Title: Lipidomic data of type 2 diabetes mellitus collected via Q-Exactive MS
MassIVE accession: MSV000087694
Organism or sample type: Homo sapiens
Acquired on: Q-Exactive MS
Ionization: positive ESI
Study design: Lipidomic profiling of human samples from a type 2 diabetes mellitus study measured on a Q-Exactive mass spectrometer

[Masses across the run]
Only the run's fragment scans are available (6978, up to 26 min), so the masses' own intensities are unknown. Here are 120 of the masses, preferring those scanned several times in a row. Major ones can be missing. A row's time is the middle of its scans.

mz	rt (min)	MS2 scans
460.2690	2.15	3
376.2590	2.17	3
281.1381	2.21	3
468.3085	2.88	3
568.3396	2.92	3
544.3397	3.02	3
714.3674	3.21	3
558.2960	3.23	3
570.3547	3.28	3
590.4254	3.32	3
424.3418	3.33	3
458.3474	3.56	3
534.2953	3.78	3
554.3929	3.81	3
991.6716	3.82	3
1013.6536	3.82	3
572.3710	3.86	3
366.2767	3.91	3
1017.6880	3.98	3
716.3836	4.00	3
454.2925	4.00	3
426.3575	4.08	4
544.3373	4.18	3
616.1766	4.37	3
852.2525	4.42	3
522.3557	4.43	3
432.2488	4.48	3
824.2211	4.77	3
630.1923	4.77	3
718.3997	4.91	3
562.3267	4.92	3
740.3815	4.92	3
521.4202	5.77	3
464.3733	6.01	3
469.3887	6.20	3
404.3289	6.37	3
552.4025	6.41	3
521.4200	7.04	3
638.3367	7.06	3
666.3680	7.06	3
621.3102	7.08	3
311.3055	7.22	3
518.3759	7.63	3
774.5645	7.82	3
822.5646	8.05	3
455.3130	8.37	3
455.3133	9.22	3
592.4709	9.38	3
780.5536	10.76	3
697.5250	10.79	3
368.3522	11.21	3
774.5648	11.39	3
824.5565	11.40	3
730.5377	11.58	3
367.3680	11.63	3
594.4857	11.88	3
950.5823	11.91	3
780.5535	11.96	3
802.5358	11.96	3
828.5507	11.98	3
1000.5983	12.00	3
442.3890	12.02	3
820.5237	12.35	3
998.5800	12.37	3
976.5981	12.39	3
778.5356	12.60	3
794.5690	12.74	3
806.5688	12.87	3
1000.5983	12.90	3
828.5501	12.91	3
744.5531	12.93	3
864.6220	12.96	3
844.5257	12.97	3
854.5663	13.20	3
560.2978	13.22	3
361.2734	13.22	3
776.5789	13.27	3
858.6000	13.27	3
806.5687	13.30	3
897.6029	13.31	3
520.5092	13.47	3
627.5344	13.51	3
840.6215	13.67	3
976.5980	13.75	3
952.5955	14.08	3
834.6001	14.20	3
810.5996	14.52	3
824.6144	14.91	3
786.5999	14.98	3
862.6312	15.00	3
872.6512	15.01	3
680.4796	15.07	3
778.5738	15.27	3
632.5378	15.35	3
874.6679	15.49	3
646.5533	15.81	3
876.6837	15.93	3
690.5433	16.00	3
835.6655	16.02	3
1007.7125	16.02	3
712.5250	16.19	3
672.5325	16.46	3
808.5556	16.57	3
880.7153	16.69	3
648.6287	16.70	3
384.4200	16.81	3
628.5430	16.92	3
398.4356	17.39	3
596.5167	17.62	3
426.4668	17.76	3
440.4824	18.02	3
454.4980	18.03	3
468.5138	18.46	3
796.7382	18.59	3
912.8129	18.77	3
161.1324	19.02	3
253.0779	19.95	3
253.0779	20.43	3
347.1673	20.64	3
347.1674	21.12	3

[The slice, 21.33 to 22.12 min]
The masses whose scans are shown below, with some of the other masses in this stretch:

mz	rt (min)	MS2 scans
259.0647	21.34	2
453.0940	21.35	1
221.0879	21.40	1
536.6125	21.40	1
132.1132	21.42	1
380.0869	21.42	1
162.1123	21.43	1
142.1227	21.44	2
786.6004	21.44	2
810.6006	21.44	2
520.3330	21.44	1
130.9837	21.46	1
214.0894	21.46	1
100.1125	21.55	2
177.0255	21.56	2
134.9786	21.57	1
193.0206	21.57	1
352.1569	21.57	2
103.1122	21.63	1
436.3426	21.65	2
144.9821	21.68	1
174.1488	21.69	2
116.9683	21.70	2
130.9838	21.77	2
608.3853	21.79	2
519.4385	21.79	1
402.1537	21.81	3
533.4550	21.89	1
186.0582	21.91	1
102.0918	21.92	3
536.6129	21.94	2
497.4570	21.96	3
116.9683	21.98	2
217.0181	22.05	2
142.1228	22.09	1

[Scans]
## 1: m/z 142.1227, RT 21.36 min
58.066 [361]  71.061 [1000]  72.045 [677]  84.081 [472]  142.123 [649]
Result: Composition C8H16NO+; not identified further.
Assigned peaks: m/z 58.066 C3H8N+ (loss of C5H8O); m/z 72.045 C3H6NO+ (loss of C5H10); m/z 84.081 C5H10N+ (loss of C3H6O); m/z 142.123 precursor

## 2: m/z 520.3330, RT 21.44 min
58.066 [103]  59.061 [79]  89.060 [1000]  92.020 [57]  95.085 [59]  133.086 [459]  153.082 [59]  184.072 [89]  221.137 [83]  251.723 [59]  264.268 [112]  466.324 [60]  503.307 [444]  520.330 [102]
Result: [M+NH4]+ of C22H46O12, probably undecaethylene glycol, OCCOCCOCCOCCOCCOCCOCCOCCOCCOCCOCCO. Likely class: Organooxygen compounds.
Candidates for C22H46O12 [M+NH4]+, with the chance of each: undecaethylene glycol, OCCOCCOCCOCCOCCOCCOCCOCCOCCOCCOCCO (0.79); other (0.21)
Assigned peaks: m/z 89.060 C4H9O2+; m/z 95.085 C7H11+; m/z 133.086 C6H13O3+; m/z 503.307 C22H47O12+ (loss of NH3); m/z 520.330 precursor

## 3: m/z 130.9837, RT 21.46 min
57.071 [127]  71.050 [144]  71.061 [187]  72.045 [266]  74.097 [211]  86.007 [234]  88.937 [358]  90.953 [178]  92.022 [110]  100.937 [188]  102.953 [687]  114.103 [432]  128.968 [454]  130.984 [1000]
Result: Mass differences fit C2H4 to 102.953, C3H6 to 88.937.

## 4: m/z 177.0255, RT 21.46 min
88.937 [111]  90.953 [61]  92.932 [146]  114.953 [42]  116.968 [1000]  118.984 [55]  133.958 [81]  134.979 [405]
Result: Reads as inorganic or metal-containing ion.

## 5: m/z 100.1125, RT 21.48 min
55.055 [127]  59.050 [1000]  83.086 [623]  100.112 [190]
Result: Composition C6H14N+; not identified further. Much of the strong signal is not assigned to this ion.

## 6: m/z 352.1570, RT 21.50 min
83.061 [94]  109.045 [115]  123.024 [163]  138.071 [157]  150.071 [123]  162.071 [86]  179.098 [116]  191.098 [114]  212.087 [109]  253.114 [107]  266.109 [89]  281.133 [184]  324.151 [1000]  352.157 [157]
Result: Small ions: 83.061 C4H7N2+.

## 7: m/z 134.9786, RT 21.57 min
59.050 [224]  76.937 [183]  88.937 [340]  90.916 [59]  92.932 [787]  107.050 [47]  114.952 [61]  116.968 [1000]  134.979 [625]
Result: Reads as inorganic or metal-containing ion.

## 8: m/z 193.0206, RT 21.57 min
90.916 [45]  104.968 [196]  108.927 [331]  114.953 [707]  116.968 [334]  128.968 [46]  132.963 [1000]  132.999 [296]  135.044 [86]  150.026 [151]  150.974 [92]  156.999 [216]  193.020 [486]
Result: Mass differences fit 2 H2O to 156.999, C2H4O2 to 132.999.

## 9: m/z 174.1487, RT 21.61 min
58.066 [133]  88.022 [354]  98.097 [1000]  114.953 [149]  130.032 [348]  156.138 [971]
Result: Composition C9H20NO2+; not identified further.
Assigned peaks: m/z 58.066 C3H8N+; m/z 98.097 C6H12N+ (loss of C3H8O2); m/z 156.138 C9H18NO+ (loss of H2O)

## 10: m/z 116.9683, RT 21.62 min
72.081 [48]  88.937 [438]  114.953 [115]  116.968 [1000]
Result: Reads as inorganic or metal-containing ion.

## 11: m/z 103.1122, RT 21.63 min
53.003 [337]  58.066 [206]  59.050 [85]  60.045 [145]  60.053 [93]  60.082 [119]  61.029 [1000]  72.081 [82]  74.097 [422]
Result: Small ions: 74.097 C4H12N+, 72.081 C4H10N+.

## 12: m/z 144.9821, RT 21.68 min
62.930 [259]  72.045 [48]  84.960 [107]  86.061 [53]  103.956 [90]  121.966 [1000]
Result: Reads as inorganic or metal-containing ion.

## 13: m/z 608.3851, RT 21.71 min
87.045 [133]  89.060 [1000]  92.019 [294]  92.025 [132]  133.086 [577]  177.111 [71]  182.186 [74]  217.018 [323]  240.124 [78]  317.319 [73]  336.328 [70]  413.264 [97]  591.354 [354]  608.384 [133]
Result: [M+NH4]+ of C26H54O14; probably HO-PEG13-OH, OCCOCCOCCOCCOCCOCCOCCOCCOCCOCCOCCOCCOCCO or a near isomer. Likely class: Organooxygen compounds.
Candidates for C26H54O14 [M+NH4]+, with the chance of each: HO-PEG13-OH, OCCOCCOCCOCCOCCOCCOCCOCCOCCOCCOCCOCCOCCO (0.48); other (0.52)
Assigned peaks: m/z 87.045 C4H7O2+; m/z 89.060 C4H9O2+; m/z 92.025 C6H4O+•; m/z 133.086 C6H13O3+; m/z 240.124 C12H18NO4+; m/z 608.384 precursor

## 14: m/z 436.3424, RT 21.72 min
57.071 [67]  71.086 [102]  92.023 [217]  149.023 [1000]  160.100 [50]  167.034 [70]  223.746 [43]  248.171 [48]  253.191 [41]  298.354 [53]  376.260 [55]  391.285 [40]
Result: Ion C26H46NO4+, likely [M+NH4]+ of C26H42O4; structure open. Likely class: Benzene and substituted derivatives.
Candidates for C26H42O4 [M+NH4]+, with the chance of each: Dinonyl phthalate, CCCCCCCCCOC(=O)c1ccccc1C(=O)OCCCCCCCCC (0.11); Octyl decyl phthalate, CCCCCCCCCCOC(=O)c1ccccc1C(=O)OCCCCCCCC (0.05); 1-O-heptyl 2-O-undecyl benzene-1,2-dicarboxylate, CCCCCCCCCCCOC(=O)c1ccccc1C(=O)OCCCCCCC (0.04); bis(2-ethylheptyl) benzene-1,2-dicarboxylate, CCCCCC(CC)COC(=O)c1ccccc1C(=O)OCC(CC)CCCCC (0.03); other (0.77)
Assigned peaks: m/z 57.071 C4H9+; m/z 71.086 C5H11+; m/z 149.023 C8H5O3+; m/z 167.034 C8H7O4+; m/z 391.285 C24H39O4+ (loss of C2H7N)

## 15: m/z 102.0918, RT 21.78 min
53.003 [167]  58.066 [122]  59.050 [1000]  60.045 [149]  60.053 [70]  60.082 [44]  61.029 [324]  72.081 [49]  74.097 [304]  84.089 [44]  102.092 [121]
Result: Ion formula probably C5H12NO+.
Assigned peaks: m/z 58.066 C3H8N+ (loss of C2H4O); m/z 59.050 C3H7O+ (loss of C2H5N); m/z 60.045 C2H6NO+ (loss of C3H6); m/z 60.082 C3H10N+ (loss of C2H2O); m/z 72.081 C4H10N+ (loss of CH2O); m/z 74.097 C4H12N+ (loss of CO); m/z 102.092 precursor

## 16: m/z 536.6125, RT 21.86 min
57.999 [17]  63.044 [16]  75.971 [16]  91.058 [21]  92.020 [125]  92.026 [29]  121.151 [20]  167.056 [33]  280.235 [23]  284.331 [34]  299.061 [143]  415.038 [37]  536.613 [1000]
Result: Ion formula probably C37H78N+.

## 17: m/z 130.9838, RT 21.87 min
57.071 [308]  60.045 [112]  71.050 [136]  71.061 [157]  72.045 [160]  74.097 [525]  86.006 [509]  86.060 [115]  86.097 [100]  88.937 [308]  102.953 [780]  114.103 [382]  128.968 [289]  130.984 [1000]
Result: Mass differences fit C2H4 to 102.953, C3H6 to 88.937.

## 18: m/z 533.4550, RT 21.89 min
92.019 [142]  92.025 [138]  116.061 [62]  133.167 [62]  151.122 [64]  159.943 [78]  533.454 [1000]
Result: Composition C32H62NaO4+; not identified further. Another ion of the same compound would help confirm this.

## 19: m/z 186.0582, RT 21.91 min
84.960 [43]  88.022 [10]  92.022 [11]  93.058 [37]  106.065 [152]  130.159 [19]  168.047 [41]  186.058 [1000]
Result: Ion formula probably C8H12NO2S+.
Assigned peaks: m/z 88.022 C3H6NS+ (loss of C5H6O2); m/z 93.058 C6H7N+•; m/z 106.065 C7H8N+ (loss of CH4O2S); m/z 168.047 C8H10NOS+ (loss of H2O); m/z 186.058 precursor

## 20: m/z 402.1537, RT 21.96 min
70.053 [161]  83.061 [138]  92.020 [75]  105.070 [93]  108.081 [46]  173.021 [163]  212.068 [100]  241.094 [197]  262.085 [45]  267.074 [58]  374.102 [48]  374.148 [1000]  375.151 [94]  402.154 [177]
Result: Small ions: 105.070 C8H9+, 83.061 C4H7N2+. Tentative formulas, best first: C15H22ClN9NaO+ 0.36.

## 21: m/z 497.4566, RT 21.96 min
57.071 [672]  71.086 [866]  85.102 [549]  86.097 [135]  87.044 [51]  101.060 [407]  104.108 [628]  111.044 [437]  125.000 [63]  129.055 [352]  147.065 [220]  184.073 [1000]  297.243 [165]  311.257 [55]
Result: Small ions: 129.055 C6H9O3+, 111.044 C6H7O2+, 104.108 C5H14NO+, 101.060 C5H9O2+, 87.044 C4H7O2+, 86.097 C5H12N+, 85.102 C6H13+. Often a marker: 104.108 (choline); isomers are possible.

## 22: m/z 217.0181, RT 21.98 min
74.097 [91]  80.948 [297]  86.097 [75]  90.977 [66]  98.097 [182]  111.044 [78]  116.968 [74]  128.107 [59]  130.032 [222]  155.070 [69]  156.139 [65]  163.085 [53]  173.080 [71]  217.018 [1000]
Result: Reads as inorganic or metal-containing ion. This scan alone may not settle the call.

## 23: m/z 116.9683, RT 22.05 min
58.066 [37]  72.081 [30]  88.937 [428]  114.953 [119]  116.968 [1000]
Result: Reads as inorganic or metal-containing ion.

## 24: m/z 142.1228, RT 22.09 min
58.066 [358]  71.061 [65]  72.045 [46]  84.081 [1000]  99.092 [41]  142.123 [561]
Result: Ion C8H16NO+, likely [M+H]+ of C8H15NO; structure open.
Assigned peaks: m/z 58.066 C3H8N+ (loss of C5H8O); m/z 72.045 C3H6NO+ (loss of C5H10); m/z 84.081 C5H10N+ (loss of C3H6O); m/z 142.123 precursor

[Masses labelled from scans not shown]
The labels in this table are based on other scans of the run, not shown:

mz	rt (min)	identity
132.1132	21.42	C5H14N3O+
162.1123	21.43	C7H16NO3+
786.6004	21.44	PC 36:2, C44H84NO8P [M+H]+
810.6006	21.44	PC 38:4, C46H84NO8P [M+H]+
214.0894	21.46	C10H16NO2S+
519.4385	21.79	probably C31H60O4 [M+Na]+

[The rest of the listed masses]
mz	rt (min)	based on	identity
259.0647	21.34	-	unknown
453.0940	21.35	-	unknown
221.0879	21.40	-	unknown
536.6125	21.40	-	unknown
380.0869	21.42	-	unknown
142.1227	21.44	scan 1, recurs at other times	C8H16NO+ (perhaps background, or a peak's tail)
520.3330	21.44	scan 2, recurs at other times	likely undecaethylene glycol, C22H46O12 [M+NH4]+, usually a lab contaminant (perhaps background, or a peak's tail)
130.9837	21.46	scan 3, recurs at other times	unknown (perhaps background, or a peak's tail)
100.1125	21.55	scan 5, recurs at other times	probably C6H14N+ (the spectrum may be mixed) (perhaps background, or a peak's tail)
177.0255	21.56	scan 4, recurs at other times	probably an inorganic or metal-containing ion (perhaps background, or a peak's tail)
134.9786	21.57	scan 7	probably an inorganic or metal-containing ion
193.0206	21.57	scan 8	unknown
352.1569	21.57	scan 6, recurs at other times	unknown (perhaps background, or a peak's tail)
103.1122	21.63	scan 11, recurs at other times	unknown (perhaps background, or a peak's tail)
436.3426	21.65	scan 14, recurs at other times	probably C26H42O4 [M+NH4]+ (perhaps background, or a peak's tail)
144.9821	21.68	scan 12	probably an inorganic or metal-containing ion
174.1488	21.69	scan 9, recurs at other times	C9H20NO2+ (perhaps background, or a peak's tail)
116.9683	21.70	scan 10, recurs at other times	probably an inorganic or metal-containing ion (perhaps background, or a peak's tail)
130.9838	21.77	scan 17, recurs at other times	unknown (perhaps background, or a peak's tail)
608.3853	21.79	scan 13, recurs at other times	likely HO-PEG13-OH or an isomer, C26H54O14 [M+NH4]+, usually a lab contaminant (perhaps background, or a peak's tail)
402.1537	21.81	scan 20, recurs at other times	unknown (perhaps background, or a peak's tail)
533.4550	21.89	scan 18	probably C32H62NaO4+
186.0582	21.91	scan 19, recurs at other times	tentatively C8H12NO2S+ (perhaps background, or a peak's tail)
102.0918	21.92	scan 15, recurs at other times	tentatively C5H12NO+ (perhaps background, or a peak's tail)
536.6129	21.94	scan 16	tentatively C37H78N+
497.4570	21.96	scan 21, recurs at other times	unknown (perhaps background, or a peak's tail)
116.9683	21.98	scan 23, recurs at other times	probably an inorganic or metal-containing ion (perhaps background, or a peak's tail)
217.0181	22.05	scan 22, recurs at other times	probably an inorganic or metal-containing ion (perhaps background, or a peak's tail)
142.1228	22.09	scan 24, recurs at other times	probably C8H15NO [M+H]+ (perhaps background, or a peak's tail)